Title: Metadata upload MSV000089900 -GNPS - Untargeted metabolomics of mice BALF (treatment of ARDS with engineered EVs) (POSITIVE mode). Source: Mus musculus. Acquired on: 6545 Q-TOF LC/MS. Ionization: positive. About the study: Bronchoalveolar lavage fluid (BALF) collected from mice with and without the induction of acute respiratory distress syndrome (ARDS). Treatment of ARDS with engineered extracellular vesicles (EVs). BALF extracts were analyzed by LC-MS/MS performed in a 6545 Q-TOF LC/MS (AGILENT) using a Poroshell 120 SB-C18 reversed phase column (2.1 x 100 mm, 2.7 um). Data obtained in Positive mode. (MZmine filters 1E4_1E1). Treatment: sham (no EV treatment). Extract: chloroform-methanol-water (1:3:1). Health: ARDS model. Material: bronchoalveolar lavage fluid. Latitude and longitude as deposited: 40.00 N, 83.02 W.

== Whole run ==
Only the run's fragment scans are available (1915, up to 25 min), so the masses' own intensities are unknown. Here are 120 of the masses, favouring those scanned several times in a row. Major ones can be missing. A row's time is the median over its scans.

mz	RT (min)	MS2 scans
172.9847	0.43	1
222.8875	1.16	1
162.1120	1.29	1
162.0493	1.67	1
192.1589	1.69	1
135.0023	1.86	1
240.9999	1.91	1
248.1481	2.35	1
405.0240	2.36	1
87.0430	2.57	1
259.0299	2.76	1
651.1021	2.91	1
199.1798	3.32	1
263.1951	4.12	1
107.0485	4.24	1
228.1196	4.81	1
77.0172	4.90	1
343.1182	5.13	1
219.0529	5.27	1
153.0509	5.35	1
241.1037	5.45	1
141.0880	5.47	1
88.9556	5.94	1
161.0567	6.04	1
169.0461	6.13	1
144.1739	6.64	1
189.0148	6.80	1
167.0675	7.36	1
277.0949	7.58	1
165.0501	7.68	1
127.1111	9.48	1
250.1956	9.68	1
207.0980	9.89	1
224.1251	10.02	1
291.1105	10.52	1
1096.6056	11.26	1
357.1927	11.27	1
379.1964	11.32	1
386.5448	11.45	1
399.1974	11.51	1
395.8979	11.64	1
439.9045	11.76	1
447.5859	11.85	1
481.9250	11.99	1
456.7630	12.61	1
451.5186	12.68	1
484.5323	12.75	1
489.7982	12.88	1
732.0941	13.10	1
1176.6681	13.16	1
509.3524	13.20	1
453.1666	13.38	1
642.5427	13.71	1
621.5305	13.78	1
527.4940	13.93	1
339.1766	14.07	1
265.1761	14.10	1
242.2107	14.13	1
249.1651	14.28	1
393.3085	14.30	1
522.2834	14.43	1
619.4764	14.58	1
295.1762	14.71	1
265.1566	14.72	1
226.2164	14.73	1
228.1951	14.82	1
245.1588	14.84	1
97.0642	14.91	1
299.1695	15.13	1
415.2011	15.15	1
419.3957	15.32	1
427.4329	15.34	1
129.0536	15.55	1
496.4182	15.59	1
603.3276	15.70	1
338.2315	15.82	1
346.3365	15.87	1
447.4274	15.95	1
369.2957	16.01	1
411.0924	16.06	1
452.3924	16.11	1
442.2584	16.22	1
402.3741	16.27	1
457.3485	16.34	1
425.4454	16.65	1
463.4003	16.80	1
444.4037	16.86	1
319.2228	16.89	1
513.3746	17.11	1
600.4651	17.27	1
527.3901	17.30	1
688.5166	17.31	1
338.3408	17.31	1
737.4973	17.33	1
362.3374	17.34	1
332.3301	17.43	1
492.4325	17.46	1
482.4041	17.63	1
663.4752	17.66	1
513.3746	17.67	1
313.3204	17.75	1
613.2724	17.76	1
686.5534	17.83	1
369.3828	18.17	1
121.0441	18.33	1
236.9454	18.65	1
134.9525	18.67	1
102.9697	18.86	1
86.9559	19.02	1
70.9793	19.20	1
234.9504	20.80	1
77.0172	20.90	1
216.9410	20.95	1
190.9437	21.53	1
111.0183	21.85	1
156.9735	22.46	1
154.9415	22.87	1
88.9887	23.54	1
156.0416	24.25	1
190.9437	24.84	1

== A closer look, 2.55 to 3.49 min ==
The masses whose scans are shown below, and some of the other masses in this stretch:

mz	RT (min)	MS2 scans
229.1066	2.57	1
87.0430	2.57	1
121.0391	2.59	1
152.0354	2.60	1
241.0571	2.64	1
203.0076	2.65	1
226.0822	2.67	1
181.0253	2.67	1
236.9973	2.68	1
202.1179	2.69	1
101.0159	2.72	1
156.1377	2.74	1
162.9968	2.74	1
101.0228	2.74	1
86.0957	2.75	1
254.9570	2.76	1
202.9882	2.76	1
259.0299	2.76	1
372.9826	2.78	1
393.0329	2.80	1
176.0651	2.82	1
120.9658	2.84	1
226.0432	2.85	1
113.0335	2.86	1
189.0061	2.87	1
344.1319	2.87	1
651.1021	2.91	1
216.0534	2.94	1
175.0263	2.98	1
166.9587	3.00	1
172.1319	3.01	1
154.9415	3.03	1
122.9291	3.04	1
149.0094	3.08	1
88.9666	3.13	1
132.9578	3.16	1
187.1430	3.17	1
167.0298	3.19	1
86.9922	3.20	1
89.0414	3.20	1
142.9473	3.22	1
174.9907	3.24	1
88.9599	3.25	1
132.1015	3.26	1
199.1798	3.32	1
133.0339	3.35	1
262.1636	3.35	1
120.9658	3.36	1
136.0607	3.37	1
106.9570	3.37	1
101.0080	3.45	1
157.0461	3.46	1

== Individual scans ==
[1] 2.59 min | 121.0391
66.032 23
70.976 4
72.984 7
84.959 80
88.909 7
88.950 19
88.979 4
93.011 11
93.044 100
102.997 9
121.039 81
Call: Ion formula C6H5N2O+; adduct and structure open.

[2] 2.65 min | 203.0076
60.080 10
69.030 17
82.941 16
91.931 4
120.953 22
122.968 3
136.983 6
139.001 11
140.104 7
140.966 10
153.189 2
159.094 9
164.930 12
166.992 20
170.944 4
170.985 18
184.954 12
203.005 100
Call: No formula scored well. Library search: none.

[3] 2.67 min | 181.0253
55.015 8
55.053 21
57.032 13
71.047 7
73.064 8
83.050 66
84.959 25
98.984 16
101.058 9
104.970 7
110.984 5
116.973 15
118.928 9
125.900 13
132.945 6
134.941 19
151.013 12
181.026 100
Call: C5H10O5P+; most likely C5H9O5P as [M+H]+. No structure assigned.
Fragment ions:
  181.026 precursor
  116.973 C3H2O3P+
  110.984 CH4O4P+ loss of C4H6O
  98.984 H4O4P+ loss of C5H6O
  83.050 C5H7O+ loss of H3PO4
  73.064 C4H9O+
  55.053 C4H7+

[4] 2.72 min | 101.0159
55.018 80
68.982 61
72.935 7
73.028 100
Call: No formula scored well. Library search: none.

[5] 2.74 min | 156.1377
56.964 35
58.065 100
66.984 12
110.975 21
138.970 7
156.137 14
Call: C9H18NO+; most likely C9H17NO as [M+H]+. No structure assigned. A better scan would help confirm this.
Fragment ions:
  156.137 precursor
  58.065 C3H8N+ loss of C6H10O
Ranked candidates:
  Triacetonamine, CC1(C)CC(=O)CC(C)(C)N1 as [M+H]+ (0.27)
  1,1,2,5-tetramethylpiperidin-1-ium-4-one, CC1C[N+](C)(C)C(C)CC1=O as [M]+ (0.04)
  other (0.69)

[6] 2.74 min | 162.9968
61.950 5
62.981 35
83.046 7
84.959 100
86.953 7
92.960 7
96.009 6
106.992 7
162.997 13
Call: Reads as inorganic or metal-containing ion. A better scan would help confirm this.

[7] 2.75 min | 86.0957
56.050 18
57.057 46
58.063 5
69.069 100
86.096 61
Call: C5H12N+; most likely C5H11N as [M+H]+. No structure assigned.
Fragment ions:
  86.096 precursor
  69.069 C5H9+ loss of NH3
  56.050 C3H6N+ loss of C2H6
Ranked candidates for C5H11N [M+H]+:
  pentan-2-imine, CCCC(C)=N (0.16)
  Piperidine, C1CCNCC1 (0.04)
  pentan-3-imine, CCC(=N)CC (0.04)
  pent-1-en-1-amine, CCCC=CN (0.03)
  other (0.73)

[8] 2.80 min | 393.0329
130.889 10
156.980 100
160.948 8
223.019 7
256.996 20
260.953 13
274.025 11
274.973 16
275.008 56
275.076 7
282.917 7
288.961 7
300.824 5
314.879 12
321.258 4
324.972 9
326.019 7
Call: Candidate ion formulas, none certain: C11H13N4O10S+, score 0.21. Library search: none.

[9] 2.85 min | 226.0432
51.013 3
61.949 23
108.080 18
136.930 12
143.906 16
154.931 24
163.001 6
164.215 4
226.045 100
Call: Reads as inorganic or metal-containing ion.

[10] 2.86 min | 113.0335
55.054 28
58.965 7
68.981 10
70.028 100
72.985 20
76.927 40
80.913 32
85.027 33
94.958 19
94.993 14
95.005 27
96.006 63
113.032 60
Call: Losses from the precursor: NH3 to 96.006, HNCO to 70.028. No formula scored well. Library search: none.

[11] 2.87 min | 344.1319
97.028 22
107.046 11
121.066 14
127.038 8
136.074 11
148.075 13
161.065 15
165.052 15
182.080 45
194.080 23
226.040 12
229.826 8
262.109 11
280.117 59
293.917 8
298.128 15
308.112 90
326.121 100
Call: C15H22NO8+; most likely C15H21NO8 as [M+H]+. No structure assigned. Class: Carboxylic acids and derivatives.
Fragment ions:
  326.121 C15H20NO7+ loss of H2O
  308.112 C15H18NO6+ loss of 2 H2O
  298.128 C14H20NO6+ loss of CH2O2
  280.117 C14H18NO5+ loss of CH2O2 + H2O
  194.080 C10H12NO3+
  182.080 C9H12NO3+
  148.075 C9H10NO+
  127.038 C6H7O3+
  97.028 C5H5O2+
Ranked candidates for C15H21NO8 [M+H]+:
  N-(1-deoxy-fructopyranos-1-yl)-tyrosine betaine, O=C(O)C(Cc1ccc(O)cc1)NCC1(O)OCC(O)C(O)C1O (0.15)
  N-Fructosyl tyrosine, O=C(O)C(Cc1ccc(O)cc1)NCC1(O)OC(CO)C(O)C1O (0.11)
  O=C(O)C(Cc1ccc(O)cc1)NCC(=O)C(O)C(O)C(O)CO (0.03)
  other (0.71)

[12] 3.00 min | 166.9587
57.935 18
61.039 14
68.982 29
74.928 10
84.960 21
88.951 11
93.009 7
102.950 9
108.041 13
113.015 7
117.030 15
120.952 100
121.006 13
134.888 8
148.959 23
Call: Reads as inorganic or metal-containing ion.

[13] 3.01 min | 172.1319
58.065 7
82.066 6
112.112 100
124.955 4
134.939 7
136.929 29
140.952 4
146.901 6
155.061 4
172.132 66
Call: C9H18NO2+; most likely C9H17NO2 as [M+H]+. No structure assigned. A better scan would help confirm this.
Fragment ions:
  172.132 precursor
  112.112 C7H14N+ loss of C2H4O2
  58.065 C3H8N+
Ranked candidates for C9H17NO2 [M+H]+:
  8-methyl-1-oxa-8-azaspiro[4.5]decan-3-ol, CN1CCC2(CC1)CC(O)CO2 (0.08)
  methyl (2S)-2,4,4-trimethylpyrrolidine-2-carboxylate, COC(=O)C1(C)CC(C)(C)CN1 (0.04)
  methyl 1,3,3-trimethylpyrrolidine-2-carboxylate, COC(=O)C1N(C)CCC1(C)C (0.04)
  other (0.84)

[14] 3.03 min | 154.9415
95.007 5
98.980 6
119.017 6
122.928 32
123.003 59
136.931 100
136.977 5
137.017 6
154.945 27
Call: Reads as inorganic or metal-containing ion. A better scan would help confirm this.

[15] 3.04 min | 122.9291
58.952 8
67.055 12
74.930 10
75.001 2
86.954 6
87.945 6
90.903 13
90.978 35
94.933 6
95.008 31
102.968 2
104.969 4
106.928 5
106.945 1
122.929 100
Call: Reads as inorganic or metal-containing ion.

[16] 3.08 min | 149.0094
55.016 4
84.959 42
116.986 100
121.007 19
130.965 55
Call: Reads as inorganic or metal-containing ion.

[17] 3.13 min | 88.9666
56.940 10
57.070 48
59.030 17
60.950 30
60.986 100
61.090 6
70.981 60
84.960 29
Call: Reads as inorganic or metal-containing ion.

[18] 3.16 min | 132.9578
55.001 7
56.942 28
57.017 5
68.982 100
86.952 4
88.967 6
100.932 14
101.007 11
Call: Reads as inorganic or metal-containing ion.

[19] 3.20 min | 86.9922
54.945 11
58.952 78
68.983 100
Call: Reads as inorganic or metal-containing ion.

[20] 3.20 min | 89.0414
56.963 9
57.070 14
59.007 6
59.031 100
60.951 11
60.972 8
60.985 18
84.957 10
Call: Losses from the precursor: CH2O to 59.031. No formula scored well. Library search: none.

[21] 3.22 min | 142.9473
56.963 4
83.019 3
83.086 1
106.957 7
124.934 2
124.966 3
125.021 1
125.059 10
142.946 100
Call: No formula scored well. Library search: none.

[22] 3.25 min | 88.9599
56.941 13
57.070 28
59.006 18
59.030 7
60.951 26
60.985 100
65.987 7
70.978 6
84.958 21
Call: Reads as inorganic or metal-containing ion.

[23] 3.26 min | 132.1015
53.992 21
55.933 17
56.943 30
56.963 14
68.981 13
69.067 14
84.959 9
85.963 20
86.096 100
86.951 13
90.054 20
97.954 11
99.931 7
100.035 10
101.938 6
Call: C6H14NO2+; most likely C6H13NO2 as [M+H]+. No structure assigned. Some main peaks are unassigned, so the spectrum may be mixed.

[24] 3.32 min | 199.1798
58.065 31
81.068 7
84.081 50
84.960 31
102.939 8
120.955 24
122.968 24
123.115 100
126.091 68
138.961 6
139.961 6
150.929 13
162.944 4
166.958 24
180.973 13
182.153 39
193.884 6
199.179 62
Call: [M+H]+ of C11H22N2O; best candidate, uncertain: N-(2,2,6,6-tetramethylpiperidin-4-yl)acetamide, CC(=O)NC1CC(C)(C)NC(C)(C)C1.
Fragment ions:
  199.179 precursor
  182.153 C11H20NO+ loss of NH3
  126.091 C7H12NO+ loss of C4H11N
  123.115 C9H15+ loss of C2H8N2O
  84.081 C5H10N+
  58.065 C3H8N+
Ranked candidates for C11H22N2O [M+H]+:
  N-(2,2,6,6-tetramethylpiperidin-4-yl)acetamide, CC(=O)NC1CC(C)(C)NC(C)(C)C1 (0.54)
  other (0.46)

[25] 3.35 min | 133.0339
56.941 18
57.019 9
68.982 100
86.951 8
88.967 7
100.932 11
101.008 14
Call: Reads as magnesium adduct ion (MgC3H9O4+).

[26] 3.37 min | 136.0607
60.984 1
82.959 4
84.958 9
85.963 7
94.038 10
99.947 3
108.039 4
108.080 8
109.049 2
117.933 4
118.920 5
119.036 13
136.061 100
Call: Tentative composition C5H6N5+. A better scan would help confirm this.

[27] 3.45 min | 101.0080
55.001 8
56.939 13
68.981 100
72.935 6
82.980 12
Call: Reads as inorganic or metal-containing ion.

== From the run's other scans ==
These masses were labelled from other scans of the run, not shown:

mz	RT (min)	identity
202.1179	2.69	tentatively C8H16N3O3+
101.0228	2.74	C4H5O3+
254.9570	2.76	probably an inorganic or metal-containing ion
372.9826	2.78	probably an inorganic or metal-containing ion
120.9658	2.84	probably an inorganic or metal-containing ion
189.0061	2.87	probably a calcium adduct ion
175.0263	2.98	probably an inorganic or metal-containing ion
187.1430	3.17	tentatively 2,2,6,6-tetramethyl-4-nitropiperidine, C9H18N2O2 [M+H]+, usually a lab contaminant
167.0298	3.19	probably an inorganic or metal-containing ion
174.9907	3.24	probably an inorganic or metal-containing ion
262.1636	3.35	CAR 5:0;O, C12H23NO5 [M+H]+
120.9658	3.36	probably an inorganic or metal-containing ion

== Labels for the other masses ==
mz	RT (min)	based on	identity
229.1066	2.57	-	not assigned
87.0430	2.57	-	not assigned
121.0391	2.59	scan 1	probably C6H5N2O+
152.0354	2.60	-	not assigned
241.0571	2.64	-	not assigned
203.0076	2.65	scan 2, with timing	probably [M+Na]+ of the molecule that gives 181.0253 (C5H9O5P)
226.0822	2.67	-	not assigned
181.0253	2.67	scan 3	probably C5H9O5P [M+H]+
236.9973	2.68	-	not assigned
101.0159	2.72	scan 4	not assigned
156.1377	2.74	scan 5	probably C9H17NO [M+H]+
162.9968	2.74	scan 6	probably an inorganic or metal-containing ion
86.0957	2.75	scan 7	probably C5H11N [M+H]+
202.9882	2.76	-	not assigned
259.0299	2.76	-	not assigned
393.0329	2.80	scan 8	not assigned
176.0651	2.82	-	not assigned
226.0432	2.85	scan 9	probably an inorganic or metal-containing ion
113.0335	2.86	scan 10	not assigned
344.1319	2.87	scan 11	probably C15H21NO8 [M+H]+
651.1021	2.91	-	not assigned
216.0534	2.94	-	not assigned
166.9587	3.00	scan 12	probably an inorganic or metal-containing ion
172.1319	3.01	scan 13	probably C9H17NO2 [M+H]+
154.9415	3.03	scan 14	probably an inorganic or metal-containing ion
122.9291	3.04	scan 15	probably an inorganic or metal-containing ion
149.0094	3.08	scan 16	probably an inorganic or metal-containing ion
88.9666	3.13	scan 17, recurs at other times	probably an inorganic or metal-containing ion (perhaps background, or a peak's tail)
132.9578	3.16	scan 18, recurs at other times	probably an inorganic or metal-containing ion (perhaps background, or a peak's tail)
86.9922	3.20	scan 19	probably an inorganic or metal-containing ion
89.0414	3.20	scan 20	not assigned
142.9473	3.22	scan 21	not assigned
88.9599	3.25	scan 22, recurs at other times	probably an inorganic or metal-containing ion (perhaps background, or a peak's tail)
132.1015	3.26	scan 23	probably C6H13NO2 [M+H]+ (the spectrum may be mixed)
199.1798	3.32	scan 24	tentatively N-(2,2,6,6-tetramethylpiperidin-4-yl)acetamide, C11H22N2O [M+H]+, usually a lab contaminant
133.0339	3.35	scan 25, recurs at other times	probably a magnesium adduct ion (perhaps background, or a peak's tail)
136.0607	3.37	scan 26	tentatively C5H6N5+
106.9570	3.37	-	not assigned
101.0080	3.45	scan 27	probably an inorganic or metal-containing ion
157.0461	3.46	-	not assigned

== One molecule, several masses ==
- At 2.67 min, 2 masses probably come from one molecule, C5H9O5P: 181.0253 [M+H]+ and 203.0076 [M+Na]+.